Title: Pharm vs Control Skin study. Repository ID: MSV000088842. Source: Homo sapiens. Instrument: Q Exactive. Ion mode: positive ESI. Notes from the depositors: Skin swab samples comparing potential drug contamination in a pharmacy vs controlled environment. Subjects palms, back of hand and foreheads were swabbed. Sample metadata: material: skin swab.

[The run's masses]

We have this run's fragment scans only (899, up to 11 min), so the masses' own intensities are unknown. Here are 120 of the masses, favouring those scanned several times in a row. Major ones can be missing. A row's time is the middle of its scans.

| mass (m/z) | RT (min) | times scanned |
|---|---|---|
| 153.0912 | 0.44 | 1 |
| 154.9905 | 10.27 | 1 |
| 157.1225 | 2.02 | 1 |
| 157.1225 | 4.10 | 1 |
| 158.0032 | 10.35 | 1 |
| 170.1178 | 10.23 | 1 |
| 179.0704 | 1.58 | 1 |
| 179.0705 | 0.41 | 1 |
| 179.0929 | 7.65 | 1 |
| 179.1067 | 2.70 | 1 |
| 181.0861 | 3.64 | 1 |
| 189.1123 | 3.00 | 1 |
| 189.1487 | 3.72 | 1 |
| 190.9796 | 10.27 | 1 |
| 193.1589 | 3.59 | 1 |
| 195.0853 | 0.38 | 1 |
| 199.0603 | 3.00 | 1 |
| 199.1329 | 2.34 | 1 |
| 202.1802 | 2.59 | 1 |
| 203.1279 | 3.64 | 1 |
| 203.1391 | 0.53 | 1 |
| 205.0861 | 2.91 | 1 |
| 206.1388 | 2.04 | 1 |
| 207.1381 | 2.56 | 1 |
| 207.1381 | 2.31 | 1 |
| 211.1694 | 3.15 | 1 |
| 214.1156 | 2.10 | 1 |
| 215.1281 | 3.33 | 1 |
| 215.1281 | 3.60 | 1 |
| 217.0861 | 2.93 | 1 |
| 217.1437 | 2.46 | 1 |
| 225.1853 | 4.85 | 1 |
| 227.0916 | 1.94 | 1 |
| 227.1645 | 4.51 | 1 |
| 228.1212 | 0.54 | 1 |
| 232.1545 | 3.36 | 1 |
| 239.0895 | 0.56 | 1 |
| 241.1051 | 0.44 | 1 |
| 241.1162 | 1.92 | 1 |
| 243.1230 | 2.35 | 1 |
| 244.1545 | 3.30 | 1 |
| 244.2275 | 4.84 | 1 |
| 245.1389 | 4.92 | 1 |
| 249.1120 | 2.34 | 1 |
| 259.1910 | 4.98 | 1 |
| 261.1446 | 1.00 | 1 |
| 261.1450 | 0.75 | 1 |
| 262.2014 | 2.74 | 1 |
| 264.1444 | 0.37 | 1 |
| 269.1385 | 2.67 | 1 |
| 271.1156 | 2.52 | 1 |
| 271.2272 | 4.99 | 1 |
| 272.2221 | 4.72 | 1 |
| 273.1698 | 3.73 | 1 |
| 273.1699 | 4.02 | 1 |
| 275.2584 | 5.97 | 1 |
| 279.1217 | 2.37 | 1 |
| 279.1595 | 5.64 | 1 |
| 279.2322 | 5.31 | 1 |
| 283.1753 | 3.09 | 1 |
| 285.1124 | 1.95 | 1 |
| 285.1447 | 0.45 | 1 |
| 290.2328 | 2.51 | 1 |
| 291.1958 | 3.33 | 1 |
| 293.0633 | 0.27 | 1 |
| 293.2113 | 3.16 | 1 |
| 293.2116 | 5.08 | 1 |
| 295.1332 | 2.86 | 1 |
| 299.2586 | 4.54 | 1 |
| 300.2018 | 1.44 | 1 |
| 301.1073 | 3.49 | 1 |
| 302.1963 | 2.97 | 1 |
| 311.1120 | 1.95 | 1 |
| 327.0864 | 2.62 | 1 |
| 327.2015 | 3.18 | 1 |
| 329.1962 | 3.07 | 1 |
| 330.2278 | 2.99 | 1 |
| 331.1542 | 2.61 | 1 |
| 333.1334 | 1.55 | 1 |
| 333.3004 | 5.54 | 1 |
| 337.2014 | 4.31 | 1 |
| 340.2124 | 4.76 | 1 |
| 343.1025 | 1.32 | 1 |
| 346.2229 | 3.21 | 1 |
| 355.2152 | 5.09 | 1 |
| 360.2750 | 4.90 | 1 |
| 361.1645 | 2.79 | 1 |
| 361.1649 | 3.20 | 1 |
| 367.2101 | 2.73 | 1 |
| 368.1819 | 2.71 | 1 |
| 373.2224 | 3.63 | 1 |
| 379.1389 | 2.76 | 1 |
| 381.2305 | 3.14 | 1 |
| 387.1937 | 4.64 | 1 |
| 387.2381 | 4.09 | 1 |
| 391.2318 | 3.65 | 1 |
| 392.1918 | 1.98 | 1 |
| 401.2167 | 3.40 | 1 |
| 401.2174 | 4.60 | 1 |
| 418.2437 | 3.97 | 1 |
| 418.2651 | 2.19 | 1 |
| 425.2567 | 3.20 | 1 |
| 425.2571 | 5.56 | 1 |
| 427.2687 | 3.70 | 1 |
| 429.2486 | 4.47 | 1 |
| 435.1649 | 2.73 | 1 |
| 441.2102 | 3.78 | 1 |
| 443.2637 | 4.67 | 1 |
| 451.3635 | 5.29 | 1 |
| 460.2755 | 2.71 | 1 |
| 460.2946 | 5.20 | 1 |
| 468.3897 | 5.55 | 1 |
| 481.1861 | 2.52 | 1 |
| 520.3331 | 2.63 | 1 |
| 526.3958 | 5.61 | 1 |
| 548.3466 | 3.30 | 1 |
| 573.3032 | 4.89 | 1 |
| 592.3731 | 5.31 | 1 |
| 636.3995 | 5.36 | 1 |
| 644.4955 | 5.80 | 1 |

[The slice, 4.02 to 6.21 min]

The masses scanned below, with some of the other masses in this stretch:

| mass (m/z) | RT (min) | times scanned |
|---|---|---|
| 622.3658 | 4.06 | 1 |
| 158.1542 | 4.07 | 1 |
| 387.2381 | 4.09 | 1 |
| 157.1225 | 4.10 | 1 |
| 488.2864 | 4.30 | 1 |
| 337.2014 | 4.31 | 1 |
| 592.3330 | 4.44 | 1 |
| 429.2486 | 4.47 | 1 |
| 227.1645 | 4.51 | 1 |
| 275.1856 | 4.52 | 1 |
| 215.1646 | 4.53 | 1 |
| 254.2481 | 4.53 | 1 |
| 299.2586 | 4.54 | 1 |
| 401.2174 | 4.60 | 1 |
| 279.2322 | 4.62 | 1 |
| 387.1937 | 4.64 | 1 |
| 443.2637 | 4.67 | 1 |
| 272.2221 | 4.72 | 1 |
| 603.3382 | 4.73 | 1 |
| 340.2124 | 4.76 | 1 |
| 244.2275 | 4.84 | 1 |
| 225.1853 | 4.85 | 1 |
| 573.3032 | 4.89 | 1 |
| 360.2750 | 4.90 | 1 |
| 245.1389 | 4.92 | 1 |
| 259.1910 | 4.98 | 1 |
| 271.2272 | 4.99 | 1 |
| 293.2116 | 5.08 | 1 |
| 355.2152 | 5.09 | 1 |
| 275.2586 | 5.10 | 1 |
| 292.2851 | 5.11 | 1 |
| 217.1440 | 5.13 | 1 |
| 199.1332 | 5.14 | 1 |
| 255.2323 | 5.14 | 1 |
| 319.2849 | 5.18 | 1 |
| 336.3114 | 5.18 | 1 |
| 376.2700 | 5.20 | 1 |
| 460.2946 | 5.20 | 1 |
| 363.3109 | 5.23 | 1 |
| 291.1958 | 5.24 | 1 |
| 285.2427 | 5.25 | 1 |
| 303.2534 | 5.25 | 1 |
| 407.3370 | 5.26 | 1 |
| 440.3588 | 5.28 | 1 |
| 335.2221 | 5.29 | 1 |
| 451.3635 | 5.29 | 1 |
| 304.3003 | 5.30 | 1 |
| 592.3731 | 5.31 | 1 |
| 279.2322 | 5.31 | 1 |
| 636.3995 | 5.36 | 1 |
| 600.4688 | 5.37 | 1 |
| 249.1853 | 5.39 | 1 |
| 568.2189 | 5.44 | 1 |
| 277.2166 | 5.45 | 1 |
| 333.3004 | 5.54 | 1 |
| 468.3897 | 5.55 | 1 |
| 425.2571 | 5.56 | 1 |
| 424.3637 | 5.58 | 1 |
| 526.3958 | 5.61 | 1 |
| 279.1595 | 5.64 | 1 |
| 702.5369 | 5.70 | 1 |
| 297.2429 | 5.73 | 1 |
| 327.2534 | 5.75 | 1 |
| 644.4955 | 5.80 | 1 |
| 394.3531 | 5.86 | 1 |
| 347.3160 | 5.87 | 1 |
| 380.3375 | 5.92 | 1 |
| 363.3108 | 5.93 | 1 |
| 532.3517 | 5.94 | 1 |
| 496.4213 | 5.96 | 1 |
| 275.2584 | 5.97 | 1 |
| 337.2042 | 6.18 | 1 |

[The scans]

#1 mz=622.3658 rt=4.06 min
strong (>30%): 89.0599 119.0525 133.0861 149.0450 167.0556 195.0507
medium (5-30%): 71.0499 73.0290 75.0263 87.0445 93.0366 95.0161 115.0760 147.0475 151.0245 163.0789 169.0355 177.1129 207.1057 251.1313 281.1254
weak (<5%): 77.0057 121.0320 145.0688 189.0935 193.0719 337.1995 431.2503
Low-mass fragments fit 149.0450 C5H9O5+, 133.0861 C6H13O3+, 89.0599 C4H9O2+, 87.0445 C4H7O2+, 73.0290 C3H5O2+.

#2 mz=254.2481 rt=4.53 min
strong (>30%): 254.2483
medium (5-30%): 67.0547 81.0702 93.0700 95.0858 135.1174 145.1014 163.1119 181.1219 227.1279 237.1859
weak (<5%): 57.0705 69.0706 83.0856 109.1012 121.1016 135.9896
The ion is C16H32NO+. Another ion of the same compound would help confirm this.
Annotated peaks:
57.0705: C4H9+
67.0547: C5H7+
69.0706: C5H9+
81.0702: C6H9+
83.0856: C6H11+
93.0700: C7H9+
95.0858: C7H11+
109.1012: C8H13+
121.1016: C9H13+
135.1174: C10H15+
254.2483: C16H32NO+ (precursor)

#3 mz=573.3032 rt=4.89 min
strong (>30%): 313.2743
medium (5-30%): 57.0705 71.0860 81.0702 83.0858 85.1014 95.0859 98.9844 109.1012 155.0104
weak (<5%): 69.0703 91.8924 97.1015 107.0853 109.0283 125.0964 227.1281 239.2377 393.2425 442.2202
Likely the lipid LPI 16:0 (C25H49O12P, [M+H]+).
Annotated peaks:
57.0705: C4H9+
71.0860: C5H11+
81.0702: C6H9+
83.0858: C6H11+
85.1014: C6H13+
95.0859: C7H11+
98.9844: H4O4P+
109.1012: C8H13+
155.0104: C3H8O5P+
313.2743: C19H37O3+

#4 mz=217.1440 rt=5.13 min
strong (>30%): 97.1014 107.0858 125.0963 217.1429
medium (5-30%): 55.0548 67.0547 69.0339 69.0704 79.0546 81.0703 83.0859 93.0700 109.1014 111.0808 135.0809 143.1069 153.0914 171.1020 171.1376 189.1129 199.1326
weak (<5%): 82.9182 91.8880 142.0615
The ion is C11H21O4+.
Annotated peaks:
55.0548: C4H7+
67.0547: C5H7+
69.0339: C4H5O+
69.0704: C5H9+
79.0546: C6H7+
81.0703: C6H9+
83.0859: C6H11+
93.0700: C7H9+
97.1014: C7H13+
107.0858: C8H11+
109.1014: C8H13+
111.0808: C7H11O+
125.0963: C8H13O+ loss of C3H8O3
135.0809: C9H11O+
143.1069: C8H15O2+ loss of C3H6O2
153.0914: C9H13O2+
171.1020: C9H15O3+ loss of C2H6O
171.1376: C10H19O2+ loss of CH2O2
189.1129: C9H17O4+ loss of C2H4
199.1326: C11H19O3+ loss of H2O
217.1429: C11H21O4+ (precursor)

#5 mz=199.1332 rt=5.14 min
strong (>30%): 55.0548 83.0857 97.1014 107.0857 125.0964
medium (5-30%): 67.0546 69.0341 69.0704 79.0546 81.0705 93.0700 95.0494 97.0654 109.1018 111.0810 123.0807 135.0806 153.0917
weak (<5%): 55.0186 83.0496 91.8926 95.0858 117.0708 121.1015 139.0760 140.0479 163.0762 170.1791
The ion is C11H19O3+.
Annotated peaks:
55.0548: C4H7+
67.0546: C5H7+
69.0341: C4H5O+
69.0704: C5H9+
79.0546: C6H7+
81.0705: C6H9+
83.0496: C5H7O+
83.0857: C6H11+
93.0700: C7H9+
95.0494: C6H7O+
97.0654: C6H9O+
97.1014: C7H13+
107.0857: C8H11+ loss of C3H8O3
109.1018: C8H13+ loss of C3H6O3
111.0810: C7H11O+ loss of C4H8O2
121.1015: C9H13+ loss of C2H6O3
123.0807: C8H11O+ loss of C3H8O2
125.0964: C8H13O+ loss of C3H6O2
135.0806: C9H11O+
153.0917: C9H13O2+ loss of C2H6O
Possible structures for C11H20O4 [M+H-H2O]+ (probability):
azelaic acid monoethyl ester, CCOC(=O)CCCCCCCC(=O)O, p=0.28
not listed, p=0.72

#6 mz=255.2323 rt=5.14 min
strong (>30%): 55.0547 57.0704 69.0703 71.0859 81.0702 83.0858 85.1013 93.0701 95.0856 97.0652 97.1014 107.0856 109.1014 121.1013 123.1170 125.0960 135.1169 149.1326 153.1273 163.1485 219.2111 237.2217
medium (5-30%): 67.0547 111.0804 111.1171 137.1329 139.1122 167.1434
The ion is C16H31O2+.
Annotated peaks:
55.0547: C4H7+
57.0704: C4H9+
67.0547: C5H7+
69.0703: C5H9+
71.0859: C5H11+
81.0702: C6H9+
83.0858: C6H11+
85.1013: C6H13+
93.0701: C7H9+
95.0856: C7H11+
97.0652: C6H9O+
97.1014: C7H13+
107.0856: C8H11+
109.1014: C8H13+
111.0804: C7H11O+
111.1171: C8H15+
121.1013: C9H13+
123.1170: C9H15+
125.0960: C8H13O+
135.1169: C10H15+
137.1329: C10H17+
139.1122: C9H15O+
153.1273: C10H17O+
167.1434: C11H19O+ loss of C5H12O
219.2111: C16H27+ loss of 2 H2O
237.2217: C16H29O+ loss of H2O

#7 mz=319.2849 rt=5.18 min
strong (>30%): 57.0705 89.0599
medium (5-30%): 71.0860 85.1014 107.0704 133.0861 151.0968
Neutral formula C18H38O4 ([M+H]+); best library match Triethylene Glycol Monododecyl Ether, SMILES O(CCOCCO)CCOCCCCCCCCCCCC. Chain isomers are possible.
Annotated peaks:
57.0705: C4H9+
71.0860: C5H11+
85.1014: C6H13+
107.0704: C4H11O3+
151.0968: C6H15O4+

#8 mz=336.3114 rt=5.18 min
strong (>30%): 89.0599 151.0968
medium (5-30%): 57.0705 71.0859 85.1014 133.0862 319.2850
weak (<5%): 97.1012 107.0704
Comes out with scan 7, and together they fit one molecule, C18H38O4, as [M+H]+ there and [M+NH4]+ here. [M+NH4]+ of C18H38O4: Triethylene Glycol Monododecyl Ether, CCCCCCCCCCCCOCCOCCOCCO, or an isomer much like it. Likely class: Organooxygen compounds.
Annotated peaks:
57.0705: C4H9+
71.0859: C5H11+
85.1014: C6H13+
107.0704: C4H11O3+
151.0968: C6H15O4+
319.2850: C18H39O4+ loss of NH3
Possible structures for C18H38O4 [M+NH4]+ (probability):
Triethylene Glycol Monododecyl Ether, CCCCCCCCCCCCOCCOCCOCCO, p=0.35
2-[2-[2-(10-methylundecoxy)ethoxy]ethoxy]ethanol, CC(C)CCCCCCCCCOCCOCCOCCO, p=0.06
2-[2-[2-(3-methylundecoxy)ethoxy]ethoxy]ethanol, CCCCCCCCC(C)CCOCCOCCOCCO, p=0.05
2-[2-[2-(9-methylundecoxy)ethoxy]ethoxy]ethanol, CCC(C)CCCCCCCCOCCOCCOCCO, p=0.04
2-[2-[2-(5-methylundecoxy)ethoxy]ethoxy]ethanol, CCCCCCC(C)CCCCOCCOCCOCCO, p=0.03
not listed, p=0.47

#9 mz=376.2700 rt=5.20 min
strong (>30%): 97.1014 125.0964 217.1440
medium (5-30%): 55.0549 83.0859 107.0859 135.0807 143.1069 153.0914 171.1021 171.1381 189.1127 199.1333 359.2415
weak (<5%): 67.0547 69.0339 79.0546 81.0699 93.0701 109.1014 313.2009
Ion C19H38NO6+, likely [M+NH4]+ of C19H34O6; structure open.
Annotated peaks:
55.0549: C4H7+
67.0547: C5H7+
83.0859: C6H11+
97.1014: C7H13+
107.0859: C8H11+
125.0964: C8H13O+
135.0807: C9H11O+
143.1069: C8H15O2+
153.0914: C9H13O2+
171.1021: C9H15O3+
171.1381: C10H19O2+
189.1127: C9H17O4+
199.1333: C11H19O3+
217.1440: C11H21O4+
Possible structures for C19H34O6 [M+NH4]+ (probability):
CCOC(=O)CCCCCCCC(=O)OCCCCCCCC(=O)O (in silico), p=0.17
CCOC(=O)CCCCCCCOC(=O)CCCCCCCC(=O)O (in silico), p=0.03
not listed, p=0.80

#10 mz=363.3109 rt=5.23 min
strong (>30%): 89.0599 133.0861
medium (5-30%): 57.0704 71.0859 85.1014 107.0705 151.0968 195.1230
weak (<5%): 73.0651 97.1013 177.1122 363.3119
Level 2: 3,6,9,12-Tetraoxatetracosan-1-ol | C20H42O5 | [M+H]+ | CCCCCCCCCCCCOCCOCCOCCOCCO Branching and double-bond position are not determined by this spectrum.
Annotated peaks:
57.0704: C4H9+
71.0859: C5H11+
73.0651: C4H9O+
85.1014: C6H13+
97.1013: C7H13+
107.0705: C4H11O3+
151.0968: C6H15O4+
195.1230: C8H19O5+
363.3119: C20H43O5+ (precursor)

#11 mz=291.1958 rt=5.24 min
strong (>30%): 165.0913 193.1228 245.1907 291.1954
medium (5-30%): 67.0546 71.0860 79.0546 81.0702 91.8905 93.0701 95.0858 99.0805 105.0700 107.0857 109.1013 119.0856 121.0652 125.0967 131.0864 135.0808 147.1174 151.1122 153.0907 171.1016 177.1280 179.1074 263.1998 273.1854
The ion is C18H27O3+.
Annotated peaks:
67.0546: C5H7+
71.0860: C5H11+
79.0546: C6H7+
81.0702: C6H9+
93.0701: C7H9+
95.0858: C7H11+
99.0805: C6H11O+
105.0700: C8H9+
107.0857: C8H11+
109.1013: C8H13+
119.0856: C9H11+
121.0652: C8H9O+
125.0967: C8H13O+
131.0864: C10H11+
135.0808: C9H11O+
147.1174: C11H15+
151.1122: C10H15O+
153.0907: C9H13O2+
165.0913: C10H13O2+
171.1016: C9H15O3+
177.1280: C12H17O+
179.1074: C11H15O2+
193.1228: C12H17O2+ loss of C6H10O
245.1907: C17H25O+ loss of CH2O2
273.1854: C18H25O2+ loss of H2O
291.1954: C18H27O3+ (precursor)

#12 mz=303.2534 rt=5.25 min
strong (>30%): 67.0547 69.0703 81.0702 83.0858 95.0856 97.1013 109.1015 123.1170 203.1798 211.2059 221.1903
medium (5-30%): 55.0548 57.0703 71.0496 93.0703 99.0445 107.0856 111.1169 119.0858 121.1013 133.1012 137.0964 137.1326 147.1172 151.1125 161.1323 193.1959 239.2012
Ion C17H35O4+, likely [M+H]+ of C17H34O4; structure open. Likely class: Fatty Acyls.
Annotated peaks:
55.0548: C4H7+
57.0703: C4H9+
67.0547: C5H7+
69.0703: C5H9+
71.0496: C4H7O+
81.0702: C6H9+
83.0858: C6H11+
93.0703: C7H9+
95.0856: C7H11+
97.1013: C7H13+
99.0445: C5H7O2+
107.0856: C8H11+
109.1015: C8H13+
111.1169: C8H15+
119.0858: C9H11+
121.1013: C9H13+
123.1170: C9H15+
133.1012: C10H13+
137.0964: C9H13O+
137.1326: C10H17+
147.1172: C11H15+
151.1125: C10H15O+
161.1323: C12H17+
193.1959: C14H25+
203.1798: C15H23+
211.2059: C14H27O+ loss of C3H8O3
221.1903: C15H25O+
239.2012: C15H27O2+

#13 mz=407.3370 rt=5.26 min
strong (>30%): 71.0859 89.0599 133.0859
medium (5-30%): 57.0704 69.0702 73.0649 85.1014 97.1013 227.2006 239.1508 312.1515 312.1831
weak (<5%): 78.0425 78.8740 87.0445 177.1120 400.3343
Tentative: Laureth-5 (C22H46O6, [M+H]+), CCCCCCCCCCCCOCCOCCOCCOCCOCCO, or a close isomer. The spectrum does not place double bonds or branches. Class: Organic oxygen compounds > Organooxygen compounds.
Annotated peaks:
57.0704: C4H9+
69.0702: C5H9+
71.0859: C5H11+
73.0649: C4H9O+
85.1014: C6H13+
87.0445: C4H7O2+
97.1013: C7H13+

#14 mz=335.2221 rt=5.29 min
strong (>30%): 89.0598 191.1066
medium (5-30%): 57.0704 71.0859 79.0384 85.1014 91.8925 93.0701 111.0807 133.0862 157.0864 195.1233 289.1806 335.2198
Ion C20H31O4+, likely [M+H]+ of C20H30O4; structure open.
Annotated peaks:
57.0704: C4H9+
71.0859: C5H11+
79.0384: C2H7O3+
85.1014: C6H13+
93.0701: C7H9+
111.0807: C7H11O+
157.0864: C8H13O3+
191.1066: C12H15O2+
289.1806: C18H25O3+ loss of C2H6O
335.2198: C20H31O4+ (precursor)

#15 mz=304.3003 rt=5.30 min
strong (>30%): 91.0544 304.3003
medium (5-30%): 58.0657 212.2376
[M]+ of C21H38N: Benzododecinium, CCCCCCCCCCCC[N+](C)(C)Cc1ccccc1, or an isomer much like it. Likely class: Benzene and substituted derivatives.
Annotated peaks:
58.0657: C3H8N+
91.0544: C7H7+
212.2376: C14H30N+ loss of C7H8
304.3003: C21H38N+ (precursor)

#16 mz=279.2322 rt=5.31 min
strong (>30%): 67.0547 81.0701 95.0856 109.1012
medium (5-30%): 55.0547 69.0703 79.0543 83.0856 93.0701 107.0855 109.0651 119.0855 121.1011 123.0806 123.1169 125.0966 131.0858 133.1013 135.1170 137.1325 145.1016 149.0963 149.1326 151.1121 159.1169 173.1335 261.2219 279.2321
The ion is C18H31O2+.
Annotated peaks:
55.0547: C4H7+
67.0547: C5H7+
69.0703: C5H9+
79.0543: C6H7+
81.0701: C6H9+
83.0856: C6H11+
93.0701: C7H9+
95.0856: C7H11+
107.0855: C8H11+
109.0651: C7H9O+
109.1012: C8H13+
119.0855: C9H11+
121.1011: C9H13+
123.0806: C8H11O+
123.1169: C9H15+
125.0966: C8H13O+
131.0858: C10H11+
133.1013: C10H13+
135.1170: C10H15+
137.1325: C10H17+
145.1016: C11H13+
149.0963: C10H13O+
149.1326: C11H17+
151.1121: C10H15O+
261.2219: C18H29O+ loss of H2O
279.2321: C18H31O2+ (precursor)

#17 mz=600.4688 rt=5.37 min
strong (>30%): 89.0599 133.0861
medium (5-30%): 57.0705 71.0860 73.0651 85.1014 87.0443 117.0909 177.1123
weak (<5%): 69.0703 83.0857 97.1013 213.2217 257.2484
Level 2: Polidocanol | C30H62O10 | [M+NH4]+ | CCCCCCCCCCCCOCCOCCOCCOCCOCCOCCOCCOCCOCCO Chain, branch and double-bond positions are not determined. Class: Organooxygen compounds.
Annotated peaks:
57.0705: C4H9+
71.0860: C5H11+
73.0651: C4H9O+
85.1014: C6H13+
89.0599: C4H9O2+
117.0909: C6H13O2+
133.0861: C6H13O3+
177.1123: C8H17O4+
257.2484: C16H33O2+

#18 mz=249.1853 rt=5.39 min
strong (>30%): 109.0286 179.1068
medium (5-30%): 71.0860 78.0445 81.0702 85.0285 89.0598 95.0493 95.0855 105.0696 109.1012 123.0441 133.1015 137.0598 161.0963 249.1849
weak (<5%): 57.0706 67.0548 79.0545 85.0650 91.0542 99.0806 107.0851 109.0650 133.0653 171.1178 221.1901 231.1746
The ion is C16H25O2+.
Annotated peaks:
57.0706: C4H9+
71.0860: C5H11+
81.0702: C6H9+
85.0285: C4H5O2+
95.0493: C6H7O+
95.0855: C7H11+
105.0696: C8H9+
109.0286: C6H5O2+
109.1012: C8H13+
123.0441: C7H7O2+
133.1015: C10H13+
137.0598: C8H9O2+
161.0963: C11H13O+ loss of C5H12O
179.1068: C11H15O2+ loss of C5H10
231.1746: C16H23O+ loss of H2O
249.1849: C16H25O2+ (precursor)

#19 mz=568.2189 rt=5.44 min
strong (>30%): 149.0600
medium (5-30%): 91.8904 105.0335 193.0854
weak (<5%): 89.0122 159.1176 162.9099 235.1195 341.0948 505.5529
Ion C30H34NO10+, likely [M+NH4]+ of C30H30O10; structure open.
Annotated peaks:
105.0335: C7H5O+
149.0600: C9H9O2+
159.1176: C12H15+
193.0854: C11H13O3+
Possible structures for C30H30O10 [M+NH4]+ (probability):
O=C(OCCOCCOC(=O)c1ccccc1C(=O)OCCOCCOC(=O)c1ccccc1)c1ccccc1 (in silico), p=0.19
not listed, p=0.81

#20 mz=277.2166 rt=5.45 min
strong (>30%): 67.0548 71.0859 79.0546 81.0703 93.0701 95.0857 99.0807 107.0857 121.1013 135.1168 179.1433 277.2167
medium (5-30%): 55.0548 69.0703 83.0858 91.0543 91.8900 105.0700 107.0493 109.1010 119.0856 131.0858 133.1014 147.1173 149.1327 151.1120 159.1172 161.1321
The ion is C18H29O2+.
Annotated peaks:
55.0548: C4H7+
67.0548: C5H7+
69.0703: C5H9+
71.0859: C5H11+
79.0546: C6H7+
81.0703: C6H9+
83.0858: C6H11+
91.0543: C7H7+
93.0701: C7H9+
95.0857: C7H11+
99.0807: C6H11O+
105.0700: C8H9+
107.0493: C7H7O+
107.0857: C8H11+
109.1010: C8H13+
119.0856: C9H11+
121.1013: C9H13+
131.0858: C10H11+
133.1014: C10H13+
135.1168: C10H15+
147.1173: C11H15+
149.1327: C11H17+
151.1120: C10H15O+
159.1172: C12H15+
161.1321: C12H17+
179.1433: C12H19O+ loss of C6H10O
277.2167: C18H29O2+ (precursor)

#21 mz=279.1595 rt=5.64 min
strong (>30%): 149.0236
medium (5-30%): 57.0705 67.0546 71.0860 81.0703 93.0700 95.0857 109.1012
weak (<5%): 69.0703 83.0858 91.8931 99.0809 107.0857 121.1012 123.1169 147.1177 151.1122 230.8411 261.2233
Tentative: Dibutyl phthalate (C16H22O4, [M+H]+), CCCCOC(=O)c1ccccc1C(=O)OCCCC, or a close isomer.
Annotated peaks:
57.0705: C4H9+
67.0546: C5H7+
69.0703: C5H9+
81.0703: C6H9+
95.0857: C7H11+
109.1012: C8H13+
121.1012: C9H13+
123.1169: C9H15+
149.0236: C8H5O3+

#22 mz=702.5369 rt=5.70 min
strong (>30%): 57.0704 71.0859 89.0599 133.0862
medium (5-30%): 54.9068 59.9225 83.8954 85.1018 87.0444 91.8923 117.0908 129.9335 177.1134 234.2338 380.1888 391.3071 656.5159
Ion C35H76NO12+, likely [M+NH4]+ of C35H72O12; structure open. Likely class: Organooxygen compounds.
Annotated peaks:
57.0704: C4H9+
71.0859: C5H11+
85.1018: C6H13+
87.0444: C4H7O2+
89.0599: C4H9O2+
117.0908: C6H13O2+
133.0862: C6H13O3+
177.1134: C8H17O4+

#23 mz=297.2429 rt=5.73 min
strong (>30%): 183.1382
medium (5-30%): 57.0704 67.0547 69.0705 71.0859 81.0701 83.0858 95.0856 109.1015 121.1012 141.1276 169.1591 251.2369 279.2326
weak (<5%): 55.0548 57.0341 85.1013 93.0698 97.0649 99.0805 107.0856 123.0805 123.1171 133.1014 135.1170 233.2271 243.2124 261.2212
The ion is C18H33O3+.
Annotated peaks:
57.0704: C4H9+
67.0547: C5H7+
69.0705: C5H9+
71.0859: C5H11+
81.0701: C6H9+
83.0858: C6H11+
95.0856: C7H11+
99.0805: C6H11O+
109.1015: C8H13+
121.1012: C9H13+
123.1171: C9H15+
141.1276: C9H17O+
169.1591: C11H21O+
183.1382: C11H19O2+
251.2369: C17H31O+ loss of CH2O2
279.2326: C18H31O2+ loss of H2O

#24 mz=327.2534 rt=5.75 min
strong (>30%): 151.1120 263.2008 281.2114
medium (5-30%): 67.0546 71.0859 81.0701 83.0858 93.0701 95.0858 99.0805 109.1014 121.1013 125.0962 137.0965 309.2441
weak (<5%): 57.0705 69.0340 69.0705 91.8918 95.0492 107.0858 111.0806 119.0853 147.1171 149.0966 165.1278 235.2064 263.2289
Ion C19H35O4+, likely [M+H]+ of C19H34O4; structure open. Likely class: Fatty Acyls.
Annotated peaks:
57.0705: C4H9+
67.0546: C5H7+
69.0705: C5H9+
71.0859: C5H11+
81.0701: C6H9+
83.0858: C6H11+
93.0701: C7H9+
95.0492: C6H7O+
95.0858: C7H11+
99.0805: C6H11O+
107.0858: C8H11+
109.1014: C8H13+
121.1013: C9H13+
125.0962: C8H13O+
137.0965: C9H13O+
151.1120: C10H15O+
165.1278: C11H17O+
263.2008: C17H27O2+
281.2114: C17H29O3+ loss of C2H6O

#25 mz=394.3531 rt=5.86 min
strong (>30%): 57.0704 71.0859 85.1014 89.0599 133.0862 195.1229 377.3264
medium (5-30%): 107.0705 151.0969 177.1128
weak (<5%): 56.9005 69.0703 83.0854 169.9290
Ion C21H48NO5+, likely [M+NH4]+ of C21H44O5; structure open.
Annotated peaks:
57.0704: C4H9+
71.0859: C5H11+
85.1014: C6H13+
107.0705: C4H11O3+
151.0969: C6H15O4+
195.1229: C8H19O5+
377.3264: C21H45O5+ loss of NH3

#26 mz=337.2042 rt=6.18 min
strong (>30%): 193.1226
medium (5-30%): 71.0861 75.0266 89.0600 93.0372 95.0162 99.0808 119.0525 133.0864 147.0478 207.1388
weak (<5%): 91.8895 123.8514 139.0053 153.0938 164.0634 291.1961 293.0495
Ranked ion formulas (unconfirmed): C16H33O5S+ 0.10. Low-mass fragments fit 133.0864 C6H13O3+, 99.0808 C6H11O+, 89.0600 C4H9O2+, 71.0861 C5H11+.

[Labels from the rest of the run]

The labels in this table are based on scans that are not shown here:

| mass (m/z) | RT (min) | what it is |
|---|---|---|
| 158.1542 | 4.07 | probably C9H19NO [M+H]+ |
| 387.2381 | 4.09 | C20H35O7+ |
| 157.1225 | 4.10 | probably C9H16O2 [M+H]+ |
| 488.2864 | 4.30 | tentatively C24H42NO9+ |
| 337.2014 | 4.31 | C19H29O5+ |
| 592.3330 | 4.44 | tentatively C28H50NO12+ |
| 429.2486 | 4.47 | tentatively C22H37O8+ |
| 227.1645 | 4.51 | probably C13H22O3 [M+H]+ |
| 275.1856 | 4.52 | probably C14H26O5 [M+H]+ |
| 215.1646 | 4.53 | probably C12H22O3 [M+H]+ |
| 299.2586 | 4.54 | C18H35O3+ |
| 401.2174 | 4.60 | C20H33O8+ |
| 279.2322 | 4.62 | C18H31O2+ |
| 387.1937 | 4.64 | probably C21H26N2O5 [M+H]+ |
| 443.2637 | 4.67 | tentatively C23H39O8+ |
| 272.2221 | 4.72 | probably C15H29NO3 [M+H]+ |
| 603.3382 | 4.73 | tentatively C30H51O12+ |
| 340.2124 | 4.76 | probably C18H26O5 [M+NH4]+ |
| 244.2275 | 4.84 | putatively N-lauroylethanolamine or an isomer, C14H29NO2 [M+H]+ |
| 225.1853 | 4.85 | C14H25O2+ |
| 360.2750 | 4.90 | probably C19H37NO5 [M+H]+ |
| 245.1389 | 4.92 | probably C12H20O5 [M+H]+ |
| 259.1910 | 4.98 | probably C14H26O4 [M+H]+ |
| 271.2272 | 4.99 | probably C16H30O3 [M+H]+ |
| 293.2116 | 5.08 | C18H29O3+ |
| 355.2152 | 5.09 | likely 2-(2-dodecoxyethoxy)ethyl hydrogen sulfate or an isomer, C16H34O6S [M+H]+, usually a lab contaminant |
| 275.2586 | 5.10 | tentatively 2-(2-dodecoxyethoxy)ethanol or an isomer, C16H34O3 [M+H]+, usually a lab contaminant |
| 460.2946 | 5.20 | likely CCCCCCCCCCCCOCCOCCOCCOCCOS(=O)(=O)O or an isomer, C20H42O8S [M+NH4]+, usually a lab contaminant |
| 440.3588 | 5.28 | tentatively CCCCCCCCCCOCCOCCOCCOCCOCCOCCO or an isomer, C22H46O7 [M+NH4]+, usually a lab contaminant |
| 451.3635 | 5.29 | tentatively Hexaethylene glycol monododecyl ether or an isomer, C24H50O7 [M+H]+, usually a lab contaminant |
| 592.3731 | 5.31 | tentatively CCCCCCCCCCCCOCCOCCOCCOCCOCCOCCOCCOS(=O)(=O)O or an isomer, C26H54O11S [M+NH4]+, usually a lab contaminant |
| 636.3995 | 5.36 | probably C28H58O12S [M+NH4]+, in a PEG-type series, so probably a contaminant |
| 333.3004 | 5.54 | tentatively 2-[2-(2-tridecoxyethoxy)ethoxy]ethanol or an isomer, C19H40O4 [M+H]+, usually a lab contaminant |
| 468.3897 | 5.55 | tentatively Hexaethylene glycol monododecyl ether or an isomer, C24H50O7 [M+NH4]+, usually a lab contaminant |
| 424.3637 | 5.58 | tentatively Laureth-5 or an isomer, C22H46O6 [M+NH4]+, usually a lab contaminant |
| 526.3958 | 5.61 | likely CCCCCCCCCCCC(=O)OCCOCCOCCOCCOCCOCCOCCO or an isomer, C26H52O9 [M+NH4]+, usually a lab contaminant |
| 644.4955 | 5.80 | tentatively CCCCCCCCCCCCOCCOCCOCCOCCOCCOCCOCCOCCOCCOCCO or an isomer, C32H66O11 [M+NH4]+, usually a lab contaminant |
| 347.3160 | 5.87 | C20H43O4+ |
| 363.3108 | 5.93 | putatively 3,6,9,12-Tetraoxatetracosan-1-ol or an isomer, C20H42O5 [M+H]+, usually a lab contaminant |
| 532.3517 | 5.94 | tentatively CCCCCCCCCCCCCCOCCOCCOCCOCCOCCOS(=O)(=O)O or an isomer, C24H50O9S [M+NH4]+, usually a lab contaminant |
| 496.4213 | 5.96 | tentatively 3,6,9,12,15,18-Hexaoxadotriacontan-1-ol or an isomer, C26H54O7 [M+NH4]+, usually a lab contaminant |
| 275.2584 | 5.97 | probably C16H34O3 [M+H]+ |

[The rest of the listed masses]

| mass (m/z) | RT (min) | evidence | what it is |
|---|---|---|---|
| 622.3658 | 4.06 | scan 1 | unknown |
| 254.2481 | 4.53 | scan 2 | probably C16H32NO+ |
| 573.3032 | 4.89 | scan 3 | likely LPI 16:0, C25H49O12P [M+H]+ |
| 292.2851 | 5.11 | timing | probably [M+NH4]+ of the molecule that gives 275.2586 (tentatively 2-(2-dodecoxyethoxy)ethanol or an isomer), usually a lab contaminant |
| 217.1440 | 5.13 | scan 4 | C11H21O4+ |
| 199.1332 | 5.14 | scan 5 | C11H19O3+ |
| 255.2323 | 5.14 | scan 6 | C16H31O2+ |
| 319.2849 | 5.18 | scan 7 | putatively Triethylene Glycol Monododecyl Ether or an isomer, C18H38O4 [M+H]+, usually a lab contaminant |
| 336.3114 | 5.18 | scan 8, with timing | probably [M+NH4]+ of the molecule that gives 319.2849 (putatively Triethylene Glycol Monododecyl Ether or an isomer), usually a lab contaminant |
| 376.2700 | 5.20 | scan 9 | probably C19H34O6 [M+NH4]+ |
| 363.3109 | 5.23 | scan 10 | putatively 3,6,9,12-Tetraoxatetracosan-1-ol or an isomer, C20H42O5 [M+H]+, usually a lab contaminant |
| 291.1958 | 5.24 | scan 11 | C18H27O3+ |
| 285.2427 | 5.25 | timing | probably [M+H-H2O]+ of the molecule that gives 303.2534 (C17H34O4) |
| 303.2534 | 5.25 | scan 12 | probably C17H34O4 [M+H]+ |
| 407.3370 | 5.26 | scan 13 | tentatively Laureth-5 or an isomer, C22H46O6 [M+H]+, usually a lab contaminant |
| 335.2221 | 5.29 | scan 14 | probably C20H30O4 [M+H]+ |
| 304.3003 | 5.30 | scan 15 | Benzododecinium or an isomer, C21H38N [M]+, usually a lab contaminant |
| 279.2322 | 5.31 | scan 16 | C18H31O2+ |
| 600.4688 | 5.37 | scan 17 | putatively Polidocanol or an isomer, C30H62O10 [M+NH4]+, usually a lab contaminant |
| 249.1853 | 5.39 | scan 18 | C16H25O2+ |
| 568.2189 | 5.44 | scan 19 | probably C30H30O10 [M+NH4]+ |
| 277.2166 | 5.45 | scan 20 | C18H29O2+ |
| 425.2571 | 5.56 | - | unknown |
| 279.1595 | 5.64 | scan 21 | tentatively Dibutyl phthalate or an isomer, C16H22O4 [M+H]+, usually a lab contaminant |
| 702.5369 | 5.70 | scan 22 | probably C35H72O12 [M+NH4]+ |
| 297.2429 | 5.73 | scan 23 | C18H33O3+ |
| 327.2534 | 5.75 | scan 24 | probably C19H34O4 [M+H]+ |
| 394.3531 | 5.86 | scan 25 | probably C21H44O5 [M+NH4]+ |
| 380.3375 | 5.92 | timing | probably [M+NH4]+ of the molecule that gives 363.3108 (putatively 3,6,9,12-Tetraoxatetracosan-1-ol or an isomer), usually a lab contaminant |
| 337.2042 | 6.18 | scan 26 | unknown |

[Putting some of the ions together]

- At 5.10 min, 2 masses probably come from one molecule, tentatively 2-(2-dodecoxyethoxy)ethanol or an isomer (C16H34O3), usually a lab contaminant: 275.2586 [M+H]+ and 292.2851 [M+NH4]+.
- At 5.18 min, 2 masses probably come from one molecule, putatively Triethylene Glycol Monododecyl Ether or an isomer (C18H38O4), usually a lab contaminant: 319.2849 [M+H]+ and 336.3114 [M+NH4]+.
- At 5.25 min, 2 masses probably come from one molecule, C17H34O4: 303.2534 [M+H]+ and 285.2427 [M+H-H2O]+.
- At 5.93 min, 2 masses probably come from one molecule, putatively 3,6,9,12-Tetraoxatetracosan-1-ol or an isomer (C20H42O5), usually a lab contaminant: 363.3108 [M+H]+ and 380.3375 [M+NH4]+.